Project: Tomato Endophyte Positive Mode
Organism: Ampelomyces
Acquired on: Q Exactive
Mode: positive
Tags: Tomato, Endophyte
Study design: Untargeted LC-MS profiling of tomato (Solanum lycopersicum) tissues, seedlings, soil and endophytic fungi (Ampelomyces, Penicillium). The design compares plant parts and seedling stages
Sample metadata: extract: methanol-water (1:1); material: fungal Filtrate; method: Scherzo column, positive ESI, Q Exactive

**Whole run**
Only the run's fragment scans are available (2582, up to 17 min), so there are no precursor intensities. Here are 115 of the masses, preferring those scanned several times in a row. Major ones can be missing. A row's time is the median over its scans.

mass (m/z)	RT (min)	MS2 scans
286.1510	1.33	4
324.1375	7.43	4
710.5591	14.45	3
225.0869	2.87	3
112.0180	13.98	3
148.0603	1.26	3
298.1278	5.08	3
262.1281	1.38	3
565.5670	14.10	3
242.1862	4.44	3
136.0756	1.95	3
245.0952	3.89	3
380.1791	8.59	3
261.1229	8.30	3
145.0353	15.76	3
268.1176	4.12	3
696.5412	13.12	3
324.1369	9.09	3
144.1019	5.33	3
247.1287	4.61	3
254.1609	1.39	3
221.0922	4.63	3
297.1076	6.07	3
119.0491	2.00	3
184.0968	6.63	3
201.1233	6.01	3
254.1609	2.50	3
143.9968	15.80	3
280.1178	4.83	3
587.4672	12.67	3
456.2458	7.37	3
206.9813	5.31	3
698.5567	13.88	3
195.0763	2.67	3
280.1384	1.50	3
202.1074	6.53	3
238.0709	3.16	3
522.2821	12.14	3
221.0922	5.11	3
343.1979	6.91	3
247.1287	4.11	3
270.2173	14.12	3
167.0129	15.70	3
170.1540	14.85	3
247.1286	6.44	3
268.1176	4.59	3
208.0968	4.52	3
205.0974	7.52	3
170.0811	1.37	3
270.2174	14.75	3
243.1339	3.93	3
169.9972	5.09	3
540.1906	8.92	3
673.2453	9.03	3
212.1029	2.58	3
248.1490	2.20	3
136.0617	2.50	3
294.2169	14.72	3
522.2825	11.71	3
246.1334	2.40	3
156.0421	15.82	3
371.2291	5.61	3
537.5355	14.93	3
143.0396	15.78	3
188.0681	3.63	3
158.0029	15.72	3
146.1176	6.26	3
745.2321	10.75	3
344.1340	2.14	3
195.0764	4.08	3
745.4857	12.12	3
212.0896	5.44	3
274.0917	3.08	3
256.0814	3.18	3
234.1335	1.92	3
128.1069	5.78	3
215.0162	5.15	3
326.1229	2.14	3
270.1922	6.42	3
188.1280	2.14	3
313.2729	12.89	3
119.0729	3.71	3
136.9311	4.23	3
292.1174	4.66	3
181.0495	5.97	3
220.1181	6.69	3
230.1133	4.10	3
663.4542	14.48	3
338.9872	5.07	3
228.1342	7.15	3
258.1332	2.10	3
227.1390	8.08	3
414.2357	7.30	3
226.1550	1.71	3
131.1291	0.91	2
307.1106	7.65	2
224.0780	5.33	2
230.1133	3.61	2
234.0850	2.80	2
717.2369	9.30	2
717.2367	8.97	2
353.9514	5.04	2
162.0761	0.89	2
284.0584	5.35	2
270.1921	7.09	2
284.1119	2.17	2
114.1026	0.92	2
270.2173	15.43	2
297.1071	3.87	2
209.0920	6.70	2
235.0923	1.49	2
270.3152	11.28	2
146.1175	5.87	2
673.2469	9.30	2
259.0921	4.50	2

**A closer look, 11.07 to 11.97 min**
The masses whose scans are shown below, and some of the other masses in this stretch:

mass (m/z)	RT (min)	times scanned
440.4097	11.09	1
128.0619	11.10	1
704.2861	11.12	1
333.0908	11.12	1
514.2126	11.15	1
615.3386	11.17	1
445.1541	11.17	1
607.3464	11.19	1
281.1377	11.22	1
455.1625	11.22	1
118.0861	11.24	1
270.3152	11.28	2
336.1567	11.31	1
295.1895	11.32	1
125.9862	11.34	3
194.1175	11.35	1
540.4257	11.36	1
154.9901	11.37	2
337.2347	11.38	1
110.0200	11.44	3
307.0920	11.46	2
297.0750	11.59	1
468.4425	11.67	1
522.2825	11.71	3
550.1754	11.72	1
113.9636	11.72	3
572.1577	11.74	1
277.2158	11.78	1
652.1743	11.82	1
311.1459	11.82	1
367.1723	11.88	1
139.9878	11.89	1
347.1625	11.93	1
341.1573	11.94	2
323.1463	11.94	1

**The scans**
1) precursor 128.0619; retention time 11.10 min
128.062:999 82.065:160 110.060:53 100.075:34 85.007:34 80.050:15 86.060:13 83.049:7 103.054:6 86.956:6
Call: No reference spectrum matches. No formula scored well.

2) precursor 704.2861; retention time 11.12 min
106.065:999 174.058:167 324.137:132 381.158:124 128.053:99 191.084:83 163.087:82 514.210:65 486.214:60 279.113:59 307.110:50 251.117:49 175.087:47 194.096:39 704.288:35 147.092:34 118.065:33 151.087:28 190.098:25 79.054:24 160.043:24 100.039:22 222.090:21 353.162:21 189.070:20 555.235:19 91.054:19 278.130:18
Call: C35H42N7O7S+; most likely C35H41N7O7S as [M+H]+. No structure assigned. Confidence 0.77.
Annotated peaks: 704.288 = C35H42N7O7S+ precursor; 175.087 = C10H11N2O+; 174.058 = C7H12NO2S+; 163.087 = C9H11N2O+; 128.053 = C6H10NS+; 106.065 = C7H8N+

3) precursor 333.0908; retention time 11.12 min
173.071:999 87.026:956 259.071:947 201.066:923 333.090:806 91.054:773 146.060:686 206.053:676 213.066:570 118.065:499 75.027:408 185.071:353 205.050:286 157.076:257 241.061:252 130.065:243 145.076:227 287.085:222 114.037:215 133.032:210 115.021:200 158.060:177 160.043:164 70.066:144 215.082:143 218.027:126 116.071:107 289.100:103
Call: Ion formula probably C16H17N2O4S+. Confidence 0.69.
Annotated peaks: 333.090 = C16H17N2O4S+ precursor; 289.100 = C15H17N2O2S+; 287.085 = C15H15N2O2S+; 259.071 = C13H11N2O4+; 241.061 = C13H9N2O3+; 218.027 = C11H8NO2S+; 215.082 = C12H11N2O2+; 213.066 = C12H9N2O2+; 205.050 = C11H9O4+; 201.066 = C11H9N2O2+; 185.071 = C11H9N2O+; 173.071 = C10H9N2O+; 160.043 = C6H10NO2S+; 158.060 = C10H8NO+; 157.076 = C10H9N2+; 146.060 = C9H8NO+; 145.076 = C9H9N2+; 133.032 = C5H9O2S+; 130.065 = C9H8N+; 118.065 = C8H8N+; 116.071 = C5H10NO2+; 115.021 = C5H7OS+; 114.037 = C5H8NS+; 91.054 = C7H7+; 87.026 = C4H7S+; 75.027 = C3H7S+; 70.066 = C4H8N+

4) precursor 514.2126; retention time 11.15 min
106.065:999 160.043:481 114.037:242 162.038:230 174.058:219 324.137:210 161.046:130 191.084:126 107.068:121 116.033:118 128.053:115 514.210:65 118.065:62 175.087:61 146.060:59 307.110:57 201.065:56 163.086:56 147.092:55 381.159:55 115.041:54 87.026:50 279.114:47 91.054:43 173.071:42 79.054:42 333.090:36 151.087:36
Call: C25H32N5O5S+; most likely C25H31N5O5S as [M+H]+. No structure assigned. Confidence 0.87.
Chance of each structure for C25H31N5O5S [M+H]+: CC1(C)SC(CNC(=O)C(NC(=O)CNC(=O)C(N)c2ccccc2)c2ccccc2)NC1C(=O)O (in silico) (11%); other (89%)
Annotated peaks: 514.210 = C25H32N5O5S+ precursor; 381.159 = C17H25N4O4S+; 191.084 = C7H15N2O2S+; 175.087 = C10H11N2O+; 174.058 = C7H12NO2S+; 173.071 = C10H9N2O+; 163.086 = C9H11N2O+; 162.038 = C9H8NS+; 160.043 = C6H10NO2S+; 147.092 = C9H11N2+; 146.060 = C9H8NO+; 128.053 = C6H10NS+; 118.065 = C8H8N+; 114.037 = C5H8NS+; 106.065 = C7H8N+; 91.054 = C7H7+; 87.026 = C4H7S+; 79.054 = C6H7+

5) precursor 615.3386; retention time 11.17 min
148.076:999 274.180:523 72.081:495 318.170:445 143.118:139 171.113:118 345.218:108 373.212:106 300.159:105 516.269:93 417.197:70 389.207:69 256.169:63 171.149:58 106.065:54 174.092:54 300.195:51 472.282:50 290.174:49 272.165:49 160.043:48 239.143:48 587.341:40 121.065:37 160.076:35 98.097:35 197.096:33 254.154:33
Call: Ion formula probably C32H47N4O8+. Confidence 0.50.
Annotated peaks: 516.269 = C27H38N3O7+; 417.197 = C17H29N4O8+; 389.207 = C21H29N2O5+; 373.212 = C21H29N2O4+; 345.218 = C20H29N2O3+; 318.170 = C18H24NO4+; 300.195 = C19H26NO2+; 300.159 = C18H22NO3+; 290.174 = C17H24NO3+; 274.180 = C17H24NO2+; 272.165 = C17H22NO2+; 256.169 = C17H22NO+; 239.143 = C17H19O+; 174.092 = C11H12NO+; 171.149 = C9H19N2O+; 171.113 = C8H15N2O2+; 148.076 = C9H10NO+; 143.118 = C7H15N2O+; 106.065 = C7H8N+; 72.081 = C4H10N+

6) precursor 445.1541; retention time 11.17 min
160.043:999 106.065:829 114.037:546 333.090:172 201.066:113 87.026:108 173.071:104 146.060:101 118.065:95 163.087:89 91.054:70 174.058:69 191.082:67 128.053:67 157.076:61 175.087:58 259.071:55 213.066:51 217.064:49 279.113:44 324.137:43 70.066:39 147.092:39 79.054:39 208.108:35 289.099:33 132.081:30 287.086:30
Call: Ion formula probably C21H25N4O5S+. Confidence 0.55.
Annotated peaks: 333.090 = C16H17N2O4S+; 324.137 = C15H22N3O3S+; 259.071 = C13H11N2O4+; 191.082 = C10H11N2O2+; 175.087 = C10H11N2O+; 174.058 = C7H12NO2S+; 173.071 = C10H9N2O+; 163.087 = C9H11N2O+; 160.043 = C6H10NO2S+; 157.076 = C10H9N2+; 146.060 = C9H8NO+; 128.053 = C6H10NS+; 118.065 = C8H8N+; 114.037 = C5H8NS+; 106.065 = C7H8N+; 91.054 = C7H7+; 87.026 = C4H7S+

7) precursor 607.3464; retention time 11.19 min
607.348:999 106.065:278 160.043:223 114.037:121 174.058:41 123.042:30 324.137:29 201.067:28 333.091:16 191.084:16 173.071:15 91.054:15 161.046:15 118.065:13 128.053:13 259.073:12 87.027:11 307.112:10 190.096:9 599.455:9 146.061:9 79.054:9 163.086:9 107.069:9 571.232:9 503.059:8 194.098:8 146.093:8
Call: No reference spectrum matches. No formula scored well. Fragments with one fitting formula: 106.065 C7H8N+, 91.054 C7H7+.

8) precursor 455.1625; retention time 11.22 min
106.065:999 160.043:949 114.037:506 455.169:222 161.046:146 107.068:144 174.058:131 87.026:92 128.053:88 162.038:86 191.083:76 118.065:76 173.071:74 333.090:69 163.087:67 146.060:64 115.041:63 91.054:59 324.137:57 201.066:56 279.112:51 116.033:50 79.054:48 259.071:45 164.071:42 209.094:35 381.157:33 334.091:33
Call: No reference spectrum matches. No formula scored well. Fragments with one fitting formula: 118.065 C8H8N+, 106.065 C7H8N+, 91.054 C7H7+.

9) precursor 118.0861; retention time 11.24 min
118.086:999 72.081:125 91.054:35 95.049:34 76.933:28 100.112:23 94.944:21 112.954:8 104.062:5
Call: Composition C5H12NO2+; not identified further.

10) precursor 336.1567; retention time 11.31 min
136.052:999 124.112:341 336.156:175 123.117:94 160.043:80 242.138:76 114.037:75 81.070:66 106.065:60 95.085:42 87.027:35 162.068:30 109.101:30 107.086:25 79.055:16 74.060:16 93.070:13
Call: Ion formula probably C15H27ClNO5+. Confidence 0.50.
Chance of each structure for C15H26ClNO5 [M+H]+: CC1(C)CC(OC(=O)CCC(=O)O)CC(C)(C)N1OCCCl (in silico) (15%); other (85%)
Annotated peaks: 336.156 = C15H27ClNO5+ precursor; 242.138 = C12H20NO4+; 136.052 = C5H11ClNO+; 124.112 = C8H14N+; 123.117 = C9H15+; 106.065 = C7H8N+; 95.085 = C7H11+; 81.070 = C6H9+

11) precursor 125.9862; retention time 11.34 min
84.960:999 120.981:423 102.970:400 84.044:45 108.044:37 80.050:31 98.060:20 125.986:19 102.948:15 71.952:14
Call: Likely calcium adduct ion: CaC3H4NO2+. Confidence 0.65.

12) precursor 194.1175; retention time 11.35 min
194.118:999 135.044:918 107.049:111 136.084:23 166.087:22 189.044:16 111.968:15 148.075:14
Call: [M]+ of C11H16NO2; a weak lead is (4-carboxyphenyl)methyl-trimethylazanium, C[N+](C)(C)Cc1ccc(C(=O)O)cc1 or something close to it. Confidence 0.52.
Chance of each structure for C11H16NO2 [M]+: (4-carboxyphenyl)methyl-trimethylazanium, C[N+](C)(C)Cc1ccc(C(=O)O)cc1 (45%); (3-carboxyphenyl)methyl-trimethylazanium, C[N+](C)(C)Cc1cccc(C(=O)O)c1 (6%); other (49%)
Annotated peaks: 194.118 = C11H16NO2+ precursor; 135.044 = C8H7O2+; 107.049 = C7H7O+

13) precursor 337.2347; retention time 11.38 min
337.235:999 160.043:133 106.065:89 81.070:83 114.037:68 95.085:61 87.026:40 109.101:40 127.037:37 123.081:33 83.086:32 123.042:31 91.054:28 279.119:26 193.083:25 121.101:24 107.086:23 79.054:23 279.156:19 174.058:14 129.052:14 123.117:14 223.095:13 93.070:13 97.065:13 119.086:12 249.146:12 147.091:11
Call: Ion formula probably C18H34NaO4+. Confidence 0.69.
Annotated peaks: 337.235 = C18H34NaO4+ precursor; 279.156 = C14H24NaO4+; 249.146 = C13H22NaO3+; 223.095 = C10H16NaO4+; 193.083 = C9H14NaO3+; 129.052 = C4H10NaO3+; 127.037 = C4H8NaO3+; 123.117 = C9H15+; 123.081 = C8H11O+; 123.042 = C5H8NaO2+; 121.101 = C9H13+; 119.086 = C9H11+; 109.101 = C8H13+; 107.086 = C8H11+; 97.065 = C6H9O+; 95.085 = C7H11+; 93.070 = C7H9+; 91.054 = C7H7+; 83.086 = C6H11+; 81.070 = C6H9+; 79.054 = C6H7+

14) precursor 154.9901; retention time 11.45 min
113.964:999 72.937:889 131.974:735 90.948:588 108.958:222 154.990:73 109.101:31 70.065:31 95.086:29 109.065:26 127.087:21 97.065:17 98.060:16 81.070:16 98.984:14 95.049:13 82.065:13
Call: Reads as inorganic or metal-containing ion. Confidence 0.80.

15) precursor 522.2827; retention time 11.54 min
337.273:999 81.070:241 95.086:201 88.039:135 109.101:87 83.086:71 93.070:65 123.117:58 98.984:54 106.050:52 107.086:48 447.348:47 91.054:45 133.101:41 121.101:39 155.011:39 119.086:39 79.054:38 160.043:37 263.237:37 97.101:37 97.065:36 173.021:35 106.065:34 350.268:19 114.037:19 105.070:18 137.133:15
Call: Probably LPS 18:2, C24H44NO9P, as [M+H]+. Confidence 0.82.
Annotated peaks: 337.273 = C21H37O3+; 133.101 = C10H13+; 123.117 = C9H15+; 109.101 = C8H13+; 107.086 = C8H11+; 106.050 = C3H8NO3+; 98.984 = H4O4P+; 95.086 = C7H11+; 93.070 = C7H9+; 91.054 = C7H7+; 88.039 = C3H6NO2+; 83.086 = C6H11+; 81.070 = C6H9+

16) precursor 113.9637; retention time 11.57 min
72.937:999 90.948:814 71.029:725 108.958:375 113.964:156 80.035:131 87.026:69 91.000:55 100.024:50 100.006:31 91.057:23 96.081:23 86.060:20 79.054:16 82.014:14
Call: Likely iron adduct ion: FeC2H4NO+. Confidence 0.97.

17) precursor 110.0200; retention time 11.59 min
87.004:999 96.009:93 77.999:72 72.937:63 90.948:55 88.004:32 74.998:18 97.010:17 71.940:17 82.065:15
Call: Reads as inorganic or metal-containing ion. This scan alone may not settle the call. Confidence 0.90.

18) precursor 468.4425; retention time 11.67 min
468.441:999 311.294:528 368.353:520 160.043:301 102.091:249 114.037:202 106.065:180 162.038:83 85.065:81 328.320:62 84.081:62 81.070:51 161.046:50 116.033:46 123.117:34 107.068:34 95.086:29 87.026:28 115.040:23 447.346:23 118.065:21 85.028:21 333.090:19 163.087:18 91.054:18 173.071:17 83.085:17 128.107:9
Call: Ion formula probably C29H58NO3+. This scan alone may not settle the call. Confidence 0.52.
Chance of each structure for C29H57NO3 [M+H]+: CCCCCCCCCCCCCCCCCC(=O)OCCN1C(C)(C)CC(O)CC1(C)C (27%); other (73%)
Annotated peaks: 468.441 = C29H58NO3+ precursor; 368.353 = C23H46NO2+; 328.320 = C20H42NO2+; 311.294 = C20H39O2+; 123.117 = C9H15+; 118.065 = C8H8N+; 106.065 = C7H8N+; 102.091 = C5H12NO+; 95.086 = C7H11+; 85.065 = C5H9O+; 84.081 = C5H10N+; 81.070 = C6H9+

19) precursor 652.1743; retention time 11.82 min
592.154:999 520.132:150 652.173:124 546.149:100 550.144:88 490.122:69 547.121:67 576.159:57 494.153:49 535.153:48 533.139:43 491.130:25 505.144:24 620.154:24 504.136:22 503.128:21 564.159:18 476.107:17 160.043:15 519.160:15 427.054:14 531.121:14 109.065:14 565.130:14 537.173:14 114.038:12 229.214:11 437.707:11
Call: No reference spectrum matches. No formula scored well. Neutral losses: C2H4O2 to 592.154, C5H8O4 to 520.132.

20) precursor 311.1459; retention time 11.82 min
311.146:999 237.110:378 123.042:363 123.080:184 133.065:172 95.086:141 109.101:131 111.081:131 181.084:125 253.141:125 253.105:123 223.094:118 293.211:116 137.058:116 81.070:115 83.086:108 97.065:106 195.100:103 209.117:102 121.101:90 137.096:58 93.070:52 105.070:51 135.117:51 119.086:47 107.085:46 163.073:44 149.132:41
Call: C14H24NaO6+; most likely C14H24O6 as [M+Na]+. No structure assigned. This scan alone may not settle the call. Confidence 0.72.
Annotated peaks: 311.146 = C14H24NaO6+ precursor; 253.141 = C12H22NaO4+; 253.105 = C11H18NaO5+; 237.110 = C11H18NaO4+; 223.094 = C10H16NaO4+; 209.117 = C12H17O3+; 195.100 = C9H16NaO3+; 181.084 = C8H14NaO3+; 163.073 = C8H12NaO2+; 149.132 = C11H17+; 137.096 = C9H13O+; 137.058 = C6H10NaO2+; 135.117 = C10H15+; 133.065 = C9H9O+; 123.080 = C8H11O+; 123.042 = C5H8NaO2+; 121.101 = C9H13+; 119.086 = C9H11+; 111.081 = C7H11O+; 109.101 = C8H13+; 107.085 = C8H11+; 105.070 = C8H9+; 97.065 = C6H9O+; 95.086 = C7H11+; 93.070 = C7H9+; 83.086 = C6H11+; 81.070 = C6H9+

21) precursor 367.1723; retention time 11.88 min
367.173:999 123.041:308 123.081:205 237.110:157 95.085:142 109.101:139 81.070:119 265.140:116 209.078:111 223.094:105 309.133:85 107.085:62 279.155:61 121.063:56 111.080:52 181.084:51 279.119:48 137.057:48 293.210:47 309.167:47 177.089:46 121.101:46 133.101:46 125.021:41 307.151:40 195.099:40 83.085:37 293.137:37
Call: C17H28NaO7+; most likely C17H28O7 as [M+Na]+. No structure assigned. Confidence 0.75.
Annotated peaks: 367.173 = C17H28NaO7+ precursor; 309.167 = C15H26NaO5+; 307.151 = C15H24NaO5+; 293.137 = C14H22NaO5+; 265.140 = C13H22NaO4+; 237.110 = C11H18NaO4+; 223.094 = C10H16NaO4+; 209.078 = C9H14NaO4+; 195.099 = C9H16NaO3+; 181.084 = C8H14NaO3+; 177.089 = C9H14NaO2+; 137.057 = C6H10NaO2+; 133.101 = C10H13+; 125.021 = C4H6NaO3+; 123.081 = C8H11O+; 123.041 = C5H8NaO2+; 121.101 = C9H13+; 121.063 = C6H10NaO+; 111.080 = C7H11O+; 109.101 = C8H13+; 107.085 = C8H11+; 95.085 = C7H11+; 83.085 = C6H11+; 81.070 = C6H9+

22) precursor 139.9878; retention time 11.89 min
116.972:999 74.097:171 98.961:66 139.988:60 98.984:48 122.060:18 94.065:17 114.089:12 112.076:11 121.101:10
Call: Reads as inorganic or metal-containing ion. Confidence 0.80.

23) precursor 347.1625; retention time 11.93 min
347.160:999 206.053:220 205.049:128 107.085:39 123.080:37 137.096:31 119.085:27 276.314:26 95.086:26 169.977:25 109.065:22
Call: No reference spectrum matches. No formula scored well. Fragments with one fitting formula: 137.096 C9H13O+, 123.080 C8H11O+, 119.085 C9H11+, 109.065 C7H9O+, 107.085 C8H11+, 95.086 C7H11+.

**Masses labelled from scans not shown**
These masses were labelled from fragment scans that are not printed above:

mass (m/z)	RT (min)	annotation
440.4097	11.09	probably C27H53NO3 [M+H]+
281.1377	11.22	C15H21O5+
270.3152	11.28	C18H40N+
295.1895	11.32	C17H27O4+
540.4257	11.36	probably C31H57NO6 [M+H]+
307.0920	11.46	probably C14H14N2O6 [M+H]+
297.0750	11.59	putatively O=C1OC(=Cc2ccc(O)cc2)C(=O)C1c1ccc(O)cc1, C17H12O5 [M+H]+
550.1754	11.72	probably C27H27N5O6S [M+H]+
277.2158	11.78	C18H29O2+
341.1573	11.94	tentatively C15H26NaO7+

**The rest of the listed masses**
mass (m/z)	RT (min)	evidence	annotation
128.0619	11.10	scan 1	no label
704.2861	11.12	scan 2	probably C35H41N7O7S [M+H]+
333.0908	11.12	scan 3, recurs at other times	tentatively C16H17N2O4S+ (perhaps background, or a peak's tail)
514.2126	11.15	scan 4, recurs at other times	probably C25H31N5O5S [M+H]+ (perhaps background, or a peak's tail)
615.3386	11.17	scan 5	tentatively C32H47N4O8+
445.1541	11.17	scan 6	tentatively C21H25N4O5S+
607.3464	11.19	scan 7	no label
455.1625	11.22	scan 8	no label
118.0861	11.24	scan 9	probably C5H12NO2+
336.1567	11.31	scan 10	tentatively C15H27ClNO5+
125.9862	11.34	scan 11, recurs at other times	probably a calcium adduct ion (perhaps background, or a peak's tail)
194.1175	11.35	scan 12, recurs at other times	tentatively (4-carboxyphenyl)methyl-trimethylazanium or an isomer, C11H16NO2 [M]+, usually a lab contaminant (perhaps background, or a peak's tail)
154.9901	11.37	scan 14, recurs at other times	probably an inorganic or metal-containing ion (perhaps background, or a peak's tail)
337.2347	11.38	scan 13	tentatively C18H34NaO4+
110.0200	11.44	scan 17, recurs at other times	probably an inorganic or metal-containing ion (perhaps background, or a peak's tail)
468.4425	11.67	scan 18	tentatively C29H58NO3+
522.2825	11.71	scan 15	likely LPS 18:2, C24H44NO9P [M+H]+
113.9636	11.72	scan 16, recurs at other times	probably an iron adduct ion (perhaps background, or a peak's tail)
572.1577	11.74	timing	probably [M+Na]+ of the molecule that gives 550.1754 (C27H27N5O6S)
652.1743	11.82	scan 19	no label
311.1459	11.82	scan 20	probably C14H24O6 [M+Na]+
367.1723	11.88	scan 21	probably C17H28O7 [M+Na]+
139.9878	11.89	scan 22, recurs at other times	probably an inorganic or metal-containing ion (perhaps background, or a peak's tail)
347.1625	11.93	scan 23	no label
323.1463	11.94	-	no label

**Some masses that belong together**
- At 11.72 min, 2 masses probably come from one molecule, C27H27N5O6S: 550.1754 [M+H]+ and 572.1577 [M+Na]+.